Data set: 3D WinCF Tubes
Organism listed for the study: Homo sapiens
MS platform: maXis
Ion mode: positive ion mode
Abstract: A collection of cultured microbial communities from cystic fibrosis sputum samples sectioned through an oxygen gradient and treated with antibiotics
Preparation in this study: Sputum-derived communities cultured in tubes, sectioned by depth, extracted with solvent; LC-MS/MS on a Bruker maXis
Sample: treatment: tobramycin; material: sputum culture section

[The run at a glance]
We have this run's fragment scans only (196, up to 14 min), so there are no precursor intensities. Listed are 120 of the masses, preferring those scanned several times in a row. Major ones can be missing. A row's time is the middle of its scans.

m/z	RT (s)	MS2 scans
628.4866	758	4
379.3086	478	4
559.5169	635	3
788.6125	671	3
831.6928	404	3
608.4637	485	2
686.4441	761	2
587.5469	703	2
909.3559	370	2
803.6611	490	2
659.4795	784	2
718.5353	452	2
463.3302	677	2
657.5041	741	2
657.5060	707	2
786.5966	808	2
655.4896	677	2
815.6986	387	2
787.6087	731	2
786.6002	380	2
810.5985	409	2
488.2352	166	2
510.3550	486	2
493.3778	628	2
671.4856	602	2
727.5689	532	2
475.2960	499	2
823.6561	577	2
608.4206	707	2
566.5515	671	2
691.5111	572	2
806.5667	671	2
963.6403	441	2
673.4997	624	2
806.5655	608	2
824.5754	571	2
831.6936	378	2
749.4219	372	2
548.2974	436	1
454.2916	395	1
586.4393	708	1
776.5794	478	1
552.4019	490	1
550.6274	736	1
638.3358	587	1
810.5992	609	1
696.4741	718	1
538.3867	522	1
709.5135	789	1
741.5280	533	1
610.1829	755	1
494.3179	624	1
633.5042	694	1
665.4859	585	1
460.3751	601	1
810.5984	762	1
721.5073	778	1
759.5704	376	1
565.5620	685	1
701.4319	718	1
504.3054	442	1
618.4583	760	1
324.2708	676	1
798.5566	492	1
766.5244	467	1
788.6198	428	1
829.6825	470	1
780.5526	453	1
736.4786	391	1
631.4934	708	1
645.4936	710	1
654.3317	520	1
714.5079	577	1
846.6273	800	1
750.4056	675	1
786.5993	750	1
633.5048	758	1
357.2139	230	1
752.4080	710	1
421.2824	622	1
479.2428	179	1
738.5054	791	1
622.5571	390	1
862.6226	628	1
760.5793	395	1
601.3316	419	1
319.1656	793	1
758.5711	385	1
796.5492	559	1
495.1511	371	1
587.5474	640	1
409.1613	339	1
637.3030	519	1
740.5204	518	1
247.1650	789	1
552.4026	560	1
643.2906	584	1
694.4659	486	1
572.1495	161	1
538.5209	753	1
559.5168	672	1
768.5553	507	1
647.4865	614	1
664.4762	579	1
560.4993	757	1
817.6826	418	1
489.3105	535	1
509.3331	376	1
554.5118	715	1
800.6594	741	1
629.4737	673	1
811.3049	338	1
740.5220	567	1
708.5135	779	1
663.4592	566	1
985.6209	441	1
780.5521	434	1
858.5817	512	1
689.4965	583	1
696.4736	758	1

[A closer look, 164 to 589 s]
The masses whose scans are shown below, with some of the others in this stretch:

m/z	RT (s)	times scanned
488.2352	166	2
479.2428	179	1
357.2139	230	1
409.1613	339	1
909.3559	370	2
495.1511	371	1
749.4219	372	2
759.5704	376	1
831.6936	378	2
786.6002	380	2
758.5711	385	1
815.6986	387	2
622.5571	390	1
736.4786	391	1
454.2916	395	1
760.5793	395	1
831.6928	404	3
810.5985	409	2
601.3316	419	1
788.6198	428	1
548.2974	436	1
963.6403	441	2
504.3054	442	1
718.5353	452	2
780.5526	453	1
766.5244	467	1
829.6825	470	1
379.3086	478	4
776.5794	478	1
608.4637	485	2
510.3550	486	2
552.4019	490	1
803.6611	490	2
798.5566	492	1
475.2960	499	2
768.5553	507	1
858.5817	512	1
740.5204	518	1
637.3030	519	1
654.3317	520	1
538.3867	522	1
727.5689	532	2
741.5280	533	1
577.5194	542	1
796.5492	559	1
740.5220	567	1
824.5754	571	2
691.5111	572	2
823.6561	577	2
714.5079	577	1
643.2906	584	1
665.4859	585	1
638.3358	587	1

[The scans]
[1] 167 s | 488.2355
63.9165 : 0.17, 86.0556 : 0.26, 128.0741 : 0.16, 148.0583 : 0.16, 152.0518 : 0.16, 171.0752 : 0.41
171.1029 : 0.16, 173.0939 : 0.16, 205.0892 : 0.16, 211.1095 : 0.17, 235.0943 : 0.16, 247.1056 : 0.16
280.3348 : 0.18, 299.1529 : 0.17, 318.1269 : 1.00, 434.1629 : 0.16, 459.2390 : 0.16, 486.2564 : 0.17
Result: Unassigned.

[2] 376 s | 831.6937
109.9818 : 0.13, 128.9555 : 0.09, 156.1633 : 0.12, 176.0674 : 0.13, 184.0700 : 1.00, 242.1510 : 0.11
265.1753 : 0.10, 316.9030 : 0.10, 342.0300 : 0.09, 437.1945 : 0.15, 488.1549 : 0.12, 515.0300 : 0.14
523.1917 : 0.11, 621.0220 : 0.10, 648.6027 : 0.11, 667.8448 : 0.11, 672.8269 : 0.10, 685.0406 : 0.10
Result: Ion formula probably C47H96N2O7P+.

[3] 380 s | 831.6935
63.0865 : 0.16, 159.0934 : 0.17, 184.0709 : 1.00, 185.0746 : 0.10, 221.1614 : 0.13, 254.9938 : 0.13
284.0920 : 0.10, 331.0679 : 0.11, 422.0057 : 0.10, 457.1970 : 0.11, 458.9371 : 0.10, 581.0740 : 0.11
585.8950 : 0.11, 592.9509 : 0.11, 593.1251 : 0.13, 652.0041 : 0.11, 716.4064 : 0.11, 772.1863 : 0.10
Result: Tentatively the lipid SM 42:0;O4 (C47H97N2O8P, [M+H-H2O]+).

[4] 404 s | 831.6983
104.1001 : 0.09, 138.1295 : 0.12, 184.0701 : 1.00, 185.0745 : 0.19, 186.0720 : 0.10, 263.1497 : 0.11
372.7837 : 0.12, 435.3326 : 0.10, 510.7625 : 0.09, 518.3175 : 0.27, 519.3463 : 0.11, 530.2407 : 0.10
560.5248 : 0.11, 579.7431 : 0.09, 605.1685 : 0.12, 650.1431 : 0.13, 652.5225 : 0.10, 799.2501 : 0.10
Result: Composition C47H96N2O7P+; not identified further. This scan alone may not settle the call.

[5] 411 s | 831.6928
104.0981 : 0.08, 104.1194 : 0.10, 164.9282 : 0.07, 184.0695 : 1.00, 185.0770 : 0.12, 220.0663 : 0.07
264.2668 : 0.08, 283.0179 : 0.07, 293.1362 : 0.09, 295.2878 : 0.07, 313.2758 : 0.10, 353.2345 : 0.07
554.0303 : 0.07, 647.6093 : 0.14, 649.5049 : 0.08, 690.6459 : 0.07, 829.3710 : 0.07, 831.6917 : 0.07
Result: Ion formula probably C47H96N2O7P+.

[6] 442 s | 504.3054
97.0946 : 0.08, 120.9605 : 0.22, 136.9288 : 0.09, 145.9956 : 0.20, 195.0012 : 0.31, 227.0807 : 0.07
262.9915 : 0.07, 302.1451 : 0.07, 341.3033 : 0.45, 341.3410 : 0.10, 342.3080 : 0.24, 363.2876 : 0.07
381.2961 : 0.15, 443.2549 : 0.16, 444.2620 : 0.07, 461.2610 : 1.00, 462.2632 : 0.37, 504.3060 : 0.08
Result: Likely the lipid LPE 18:0 (C23H48NO7P, [M+Na]+). Confidence 0.81.
Annotated peaks: 195.0012 C3H9NaO6P+ | 341.3033 C21H41O3+ | 341.3410 C22H45O2+ | 363.2876 C21H40NaO3+ | 381.2961 C21H42NaO4+ | 443.2549 C21H41NaO6P+ | 461.2610 C21H43NaO7P+ | 504.3060 precursor

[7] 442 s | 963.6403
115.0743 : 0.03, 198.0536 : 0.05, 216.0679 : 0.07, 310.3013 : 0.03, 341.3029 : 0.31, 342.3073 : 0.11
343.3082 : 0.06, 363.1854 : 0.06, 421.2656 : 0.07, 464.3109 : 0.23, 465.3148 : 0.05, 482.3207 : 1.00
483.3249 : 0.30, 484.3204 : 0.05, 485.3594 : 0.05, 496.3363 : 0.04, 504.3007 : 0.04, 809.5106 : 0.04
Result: Appears at about the same time as scan 6, and together they fit one molecule, C23H48NO7P, as [M+Na]+ there and [2M+H]+ here. The ion is then C46H97N2O14P2+.
Annotated peaks: 341.3029 C21H41O3+

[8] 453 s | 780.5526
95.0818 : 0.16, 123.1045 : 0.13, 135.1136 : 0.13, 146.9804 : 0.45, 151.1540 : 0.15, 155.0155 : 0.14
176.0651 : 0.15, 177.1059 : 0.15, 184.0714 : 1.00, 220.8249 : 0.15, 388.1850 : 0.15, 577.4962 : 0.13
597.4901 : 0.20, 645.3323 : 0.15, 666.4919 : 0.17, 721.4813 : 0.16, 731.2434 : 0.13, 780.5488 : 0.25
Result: Likely the lipid PC 36:5 (C44H78NO8P, [M+H]+).

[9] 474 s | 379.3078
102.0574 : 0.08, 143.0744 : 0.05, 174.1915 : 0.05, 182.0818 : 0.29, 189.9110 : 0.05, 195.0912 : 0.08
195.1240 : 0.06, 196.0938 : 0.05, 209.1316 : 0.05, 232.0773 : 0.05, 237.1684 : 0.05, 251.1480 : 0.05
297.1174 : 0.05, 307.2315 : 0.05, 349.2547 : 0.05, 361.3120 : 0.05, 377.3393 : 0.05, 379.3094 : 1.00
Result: Ion formula probably C24H40N2Na+. This scan alone may not settle the call.

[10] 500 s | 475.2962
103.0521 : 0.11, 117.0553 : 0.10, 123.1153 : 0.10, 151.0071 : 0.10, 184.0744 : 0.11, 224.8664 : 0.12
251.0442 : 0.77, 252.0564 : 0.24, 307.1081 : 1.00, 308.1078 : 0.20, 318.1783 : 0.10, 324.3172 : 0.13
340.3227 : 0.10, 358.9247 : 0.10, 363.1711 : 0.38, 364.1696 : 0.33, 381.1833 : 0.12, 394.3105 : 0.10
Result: Ion formula probably C28H44O4P+. Confidence 0.54.
Structure candidates for C28H43O4P [M+H]+, most likely first: CC(C)(C)CC(C)(C)c1ccc(OP(=O)(O)Oc2ccc(C(C)(C)CC(C)(C)C)cc2)cc1 (0.32) | bis(2,4-ditert-butylphenyl) hydrogen phosphate, CC(C)(C)c1ccc(OP(=O)(O)Oc2ccc(C(C)(C)C)cc2C(C)(C)C)c(C(C)(C)C)c1 (0.05) | bis(4-tert-butylphenyl) 2-ethylhexyl phosphate, CCCCC(CC)COP(=O)(Oc1ccc(C(C)(C)C)cc1)Oc1ccc(C(C)(C)C)cc1 (0.04) | something else (0.59)
Annotated peaks: 123.1153 C9H15+ | 251.0442 C12H12O4P+ | 307.1081 C16H20O4P+ | 363.1711 C20H28O4P+

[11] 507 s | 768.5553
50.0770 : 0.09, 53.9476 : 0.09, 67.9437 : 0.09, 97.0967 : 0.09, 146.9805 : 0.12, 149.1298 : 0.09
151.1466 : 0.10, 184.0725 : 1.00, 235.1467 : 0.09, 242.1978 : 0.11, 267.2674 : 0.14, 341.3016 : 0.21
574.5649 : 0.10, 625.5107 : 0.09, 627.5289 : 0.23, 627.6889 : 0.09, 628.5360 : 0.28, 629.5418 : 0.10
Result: Ion formula probably C43H79NO8P+. Confidence 0.81.
Annotated peaks: 151.1466 C11H19+ | 267.2674 C18H35O+ | 341.3016 C21H41O3+ | 627.5289 C41H71O4+ | 628.5360 C37H75NO4P+

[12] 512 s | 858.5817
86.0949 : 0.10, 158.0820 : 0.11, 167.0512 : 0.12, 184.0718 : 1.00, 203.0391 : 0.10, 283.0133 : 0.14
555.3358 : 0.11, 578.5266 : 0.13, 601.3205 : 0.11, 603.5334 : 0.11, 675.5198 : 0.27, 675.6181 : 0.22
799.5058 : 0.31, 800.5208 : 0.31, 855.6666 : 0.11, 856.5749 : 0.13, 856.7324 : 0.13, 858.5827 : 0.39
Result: Ion formula probably C46H85NO11P+. Confidence 0.57.
Annotated peaks: 86.0949 C5H12N+ | 158.0820 C7H12NO3+ | 283.0133 C15H8O4P+ | 603.5334 C39H71O4+ | 799.5058 C43H76O11P+ | 858.5827 precursor

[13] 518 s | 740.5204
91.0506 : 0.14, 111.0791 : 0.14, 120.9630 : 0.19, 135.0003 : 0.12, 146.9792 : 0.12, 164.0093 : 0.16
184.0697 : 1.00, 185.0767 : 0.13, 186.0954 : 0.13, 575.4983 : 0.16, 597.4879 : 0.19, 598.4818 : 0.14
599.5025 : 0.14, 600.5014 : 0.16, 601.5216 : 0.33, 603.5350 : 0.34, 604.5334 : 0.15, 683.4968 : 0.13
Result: Ion formula probably C41H75NO8P+. Confidence 0.74.
Annotated peaks: 111.0791 C7H11O+ | 164.0093 C4H7NO4P+ | 599.5025 C39H67O4+ | 601.5216 C39H69O4+ | 603.5350 C39H71O4+ | 683.4968 C39H72O7P+

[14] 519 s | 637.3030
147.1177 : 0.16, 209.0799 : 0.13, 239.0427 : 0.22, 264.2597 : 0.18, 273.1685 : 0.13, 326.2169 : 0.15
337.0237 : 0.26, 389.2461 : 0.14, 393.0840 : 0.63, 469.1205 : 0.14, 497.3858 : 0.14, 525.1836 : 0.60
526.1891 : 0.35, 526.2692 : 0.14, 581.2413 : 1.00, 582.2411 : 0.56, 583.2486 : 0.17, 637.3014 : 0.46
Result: Losses from the precursor: C4H8 to 581.2413. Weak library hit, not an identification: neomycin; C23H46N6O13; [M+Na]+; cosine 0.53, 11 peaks.

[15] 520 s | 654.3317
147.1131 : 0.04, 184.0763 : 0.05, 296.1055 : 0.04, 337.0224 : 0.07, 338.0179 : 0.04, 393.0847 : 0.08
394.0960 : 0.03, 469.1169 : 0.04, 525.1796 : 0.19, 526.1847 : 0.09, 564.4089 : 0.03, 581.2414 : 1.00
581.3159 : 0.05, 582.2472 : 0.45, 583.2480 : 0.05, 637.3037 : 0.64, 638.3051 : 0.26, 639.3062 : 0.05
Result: Ion formula probably C33H54NO8P2+. This spectrum alone may not be enough to confirm it. Confidence 0.63.
Structure candidates for C33H50O8P2 [M+NH4]+, most likely first: CC(C)(C)c1ccc(OP2(=O)OCC3(CO2)COP(=O)(Oc2ccc(C(C)(C)C)cc2C(C)(C)C)OC3)c(C(C)(C)C)c1 (0.30) | something else (0.70)
Annotated peaks: 393.0847 C15H23O8P2+ | 469.1169 C21H27O8P2+ | 525.1796 C25H35O8P2+ | 581.2414 C29H43O8P2+ | 581.3159 C31H51O6P2+ | 637.3037 C33H51O8P2+

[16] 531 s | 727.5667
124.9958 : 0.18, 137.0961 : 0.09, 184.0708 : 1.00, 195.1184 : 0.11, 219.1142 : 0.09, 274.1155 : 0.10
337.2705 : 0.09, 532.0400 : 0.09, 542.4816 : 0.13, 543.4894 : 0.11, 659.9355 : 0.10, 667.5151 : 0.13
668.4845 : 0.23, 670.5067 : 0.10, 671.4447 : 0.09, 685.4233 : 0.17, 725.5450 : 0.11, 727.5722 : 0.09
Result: Ion formula probably C39H81N2NaO6P+. This spectrum alone may not be enough to confirm it.

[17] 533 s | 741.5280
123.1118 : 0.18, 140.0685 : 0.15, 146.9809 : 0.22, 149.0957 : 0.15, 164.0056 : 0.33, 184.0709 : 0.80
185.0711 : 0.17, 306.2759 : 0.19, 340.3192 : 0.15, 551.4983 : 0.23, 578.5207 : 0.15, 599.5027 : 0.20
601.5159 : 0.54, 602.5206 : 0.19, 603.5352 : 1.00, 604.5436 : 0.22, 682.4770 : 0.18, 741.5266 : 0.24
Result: Ion formula probably C41H75NO8P+. The selected precursor is its M+1 isotope peak. Confidence 0.74.

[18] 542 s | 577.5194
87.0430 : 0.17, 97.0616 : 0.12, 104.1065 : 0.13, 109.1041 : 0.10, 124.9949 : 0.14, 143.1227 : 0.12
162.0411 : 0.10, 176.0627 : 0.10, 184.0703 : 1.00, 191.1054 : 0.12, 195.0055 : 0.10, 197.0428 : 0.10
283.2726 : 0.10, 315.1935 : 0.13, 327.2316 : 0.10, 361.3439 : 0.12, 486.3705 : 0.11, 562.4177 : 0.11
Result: Small ions: 104.1065 C5H14NO+, 87.0430 C4H7O2+.

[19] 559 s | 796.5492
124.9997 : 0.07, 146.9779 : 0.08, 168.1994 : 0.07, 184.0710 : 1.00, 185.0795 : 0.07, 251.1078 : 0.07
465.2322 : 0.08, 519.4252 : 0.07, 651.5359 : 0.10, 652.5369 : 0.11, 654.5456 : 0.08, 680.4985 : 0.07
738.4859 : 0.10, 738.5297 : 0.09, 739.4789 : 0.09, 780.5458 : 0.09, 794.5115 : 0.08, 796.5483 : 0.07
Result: Ion formula probably C44H79NO9P+. Confidence 0.74.
Annotated peaks: 124.9997 C2H6O4P+ | 185.0795 C9H13O4+ | 251.1078 C17H15O2+ | 680.4985 C39H71NO6P+ | 796.5483 precursor

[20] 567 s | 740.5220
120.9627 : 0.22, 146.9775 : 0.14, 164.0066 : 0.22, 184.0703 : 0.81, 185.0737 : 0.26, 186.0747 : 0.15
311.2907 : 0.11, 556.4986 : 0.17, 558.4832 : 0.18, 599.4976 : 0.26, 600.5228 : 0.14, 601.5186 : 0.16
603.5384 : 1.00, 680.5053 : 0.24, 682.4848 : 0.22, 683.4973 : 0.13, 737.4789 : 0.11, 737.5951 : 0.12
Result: Ion formula probably C41H75NO8P+.

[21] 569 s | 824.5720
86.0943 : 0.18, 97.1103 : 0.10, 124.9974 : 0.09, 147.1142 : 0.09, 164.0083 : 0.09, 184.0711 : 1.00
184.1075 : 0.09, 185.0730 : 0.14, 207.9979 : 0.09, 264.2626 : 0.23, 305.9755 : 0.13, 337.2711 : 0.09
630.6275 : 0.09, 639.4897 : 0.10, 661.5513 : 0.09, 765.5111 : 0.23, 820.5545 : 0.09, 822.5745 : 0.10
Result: Tentatively the lipid PC 38:5;O (C46H82NO9P, [M+H]+). This scan alone may not settle the call. Confidence 0.67.
Annotated peaks: 184.1075 C6H19NO3P+ | 337.2711 C21H37O3+ | 639.4897 C34H72O8P+

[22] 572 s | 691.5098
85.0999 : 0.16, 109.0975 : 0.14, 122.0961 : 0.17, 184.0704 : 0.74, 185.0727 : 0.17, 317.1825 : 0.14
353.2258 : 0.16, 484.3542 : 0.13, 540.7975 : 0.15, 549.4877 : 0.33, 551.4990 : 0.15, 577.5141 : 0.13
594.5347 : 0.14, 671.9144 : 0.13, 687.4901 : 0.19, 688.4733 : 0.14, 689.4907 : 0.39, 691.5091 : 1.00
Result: Small ions: 122.0961 C8H12N+, 85.0999 C6H13+.

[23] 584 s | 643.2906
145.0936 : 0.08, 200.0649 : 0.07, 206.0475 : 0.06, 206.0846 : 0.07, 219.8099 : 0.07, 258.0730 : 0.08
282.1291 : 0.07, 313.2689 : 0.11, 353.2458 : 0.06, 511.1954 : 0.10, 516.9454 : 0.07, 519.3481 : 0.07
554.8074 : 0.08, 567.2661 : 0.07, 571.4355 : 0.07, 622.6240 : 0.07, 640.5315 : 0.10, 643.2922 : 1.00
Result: Composition C33H50NaO7P2+; not identified further. This ion alone may not settle the call.

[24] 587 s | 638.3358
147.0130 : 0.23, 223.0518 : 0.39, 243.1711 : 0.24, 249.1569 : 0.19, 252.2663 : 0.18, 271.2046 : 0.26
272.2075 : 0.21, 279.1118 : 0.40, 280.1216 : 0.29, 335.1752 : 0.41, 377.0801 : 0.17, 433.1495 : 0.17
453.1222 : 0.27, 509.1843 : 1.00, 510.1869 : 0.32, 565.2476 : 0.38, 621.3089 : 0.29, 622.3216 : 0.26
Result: Ion formula probably C33H54NO7P2+. This scan alone may not settle the call. Confidence 0.86.
Annotated peaks: 252.2663 C17H34N+ | 271.2046 C19H27O+ | 433.1495 C19H31O7P2+ | 453.1222 C21H27O7P2+ | 509.1843 C25H35O7P2+ | 565.2476 C29H43O7P2+ | 621.3089 C33H51O7P2+

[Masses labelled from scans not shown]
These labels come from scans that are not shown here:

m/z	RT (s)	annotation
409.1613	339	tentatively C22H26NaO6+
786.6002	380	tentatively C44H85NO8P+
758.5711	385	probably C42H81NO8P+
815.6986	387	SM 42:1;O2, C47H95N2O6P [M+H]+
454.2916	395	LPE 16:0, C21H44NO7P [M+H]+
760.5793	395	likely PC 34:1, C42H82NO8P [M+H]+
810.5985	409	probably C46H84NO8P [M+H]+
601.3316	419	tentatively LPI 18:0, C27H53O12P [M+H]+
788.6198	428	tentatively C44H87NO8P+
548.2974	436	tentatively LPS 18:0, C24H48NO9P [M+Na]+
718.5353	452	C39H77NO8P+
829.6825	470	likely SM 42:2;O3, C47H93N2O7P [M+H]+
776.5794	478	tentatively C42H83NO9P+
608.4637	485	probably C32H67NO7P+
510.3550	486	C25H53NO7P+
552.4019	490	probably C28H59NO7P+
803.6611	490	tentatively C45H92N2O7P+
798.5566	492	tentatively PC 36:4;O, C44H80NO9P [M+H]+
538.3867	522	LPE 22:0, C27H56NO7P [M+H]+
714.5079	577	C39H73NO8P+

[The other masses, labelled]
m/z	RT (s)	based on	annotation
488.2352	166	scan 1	not assigned
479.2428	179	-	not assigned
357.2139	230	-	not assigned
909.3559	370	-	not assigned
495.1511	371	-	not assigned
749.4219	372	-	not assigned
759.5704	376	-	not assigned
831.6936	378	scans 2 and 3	tentatively SM 42:0;O4, C47H97N2O8P [M+H-H2O]+
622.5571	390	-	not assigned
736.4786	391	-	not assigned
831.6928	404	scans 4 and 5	probably C47H96N2O7P+
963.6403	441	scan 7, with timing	probably [2M+H]+ of the molecule that gives 504.3054 (likely LPE 18:0)
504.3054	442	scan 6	likely LPE 18:0, C23H48NO7P [M+Na]+
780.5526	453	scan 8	likely PC 36:5, C44H78NO8P [M+H]+
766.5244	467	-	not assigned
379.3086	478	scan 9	tentatively C24H40N2Na+
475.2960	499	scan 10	tentatively C28H44O4P+
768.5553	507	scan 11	tentatively C43H79NO8P+
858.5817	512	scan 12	tentatively C46H85NO11P+
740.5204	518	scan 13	tentatively C41H75NO8P+
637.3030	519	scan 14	not assigned
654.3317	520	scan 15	tentatively C33H54NO8P2+
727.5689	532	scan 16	tentatively C39H81N2NaO6P+
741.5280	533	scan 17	perhaps an isotope peak of C41H75NO8P+
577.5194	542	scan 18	not assigned
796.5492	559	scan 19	tentatively C44H79NO9P+
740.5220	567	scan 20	tentatively C41H75NO8P+
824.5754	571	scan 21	tentatively PC 38:5;O, C46H82NO9P [M+H]+
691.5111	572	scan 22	not assigned
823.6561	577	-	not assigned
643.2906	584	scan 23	probably C33H50NaO7P2+
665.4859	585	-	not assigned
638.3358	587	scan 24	tentatively C33H54NO7P2+

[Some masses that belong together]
- At 442 s, 2 masses probably come from one molecule, likely LPE 18:0 (C23H48NO7P): 504.3054 [M+Na]+ and 963.6403 [2M+H]+.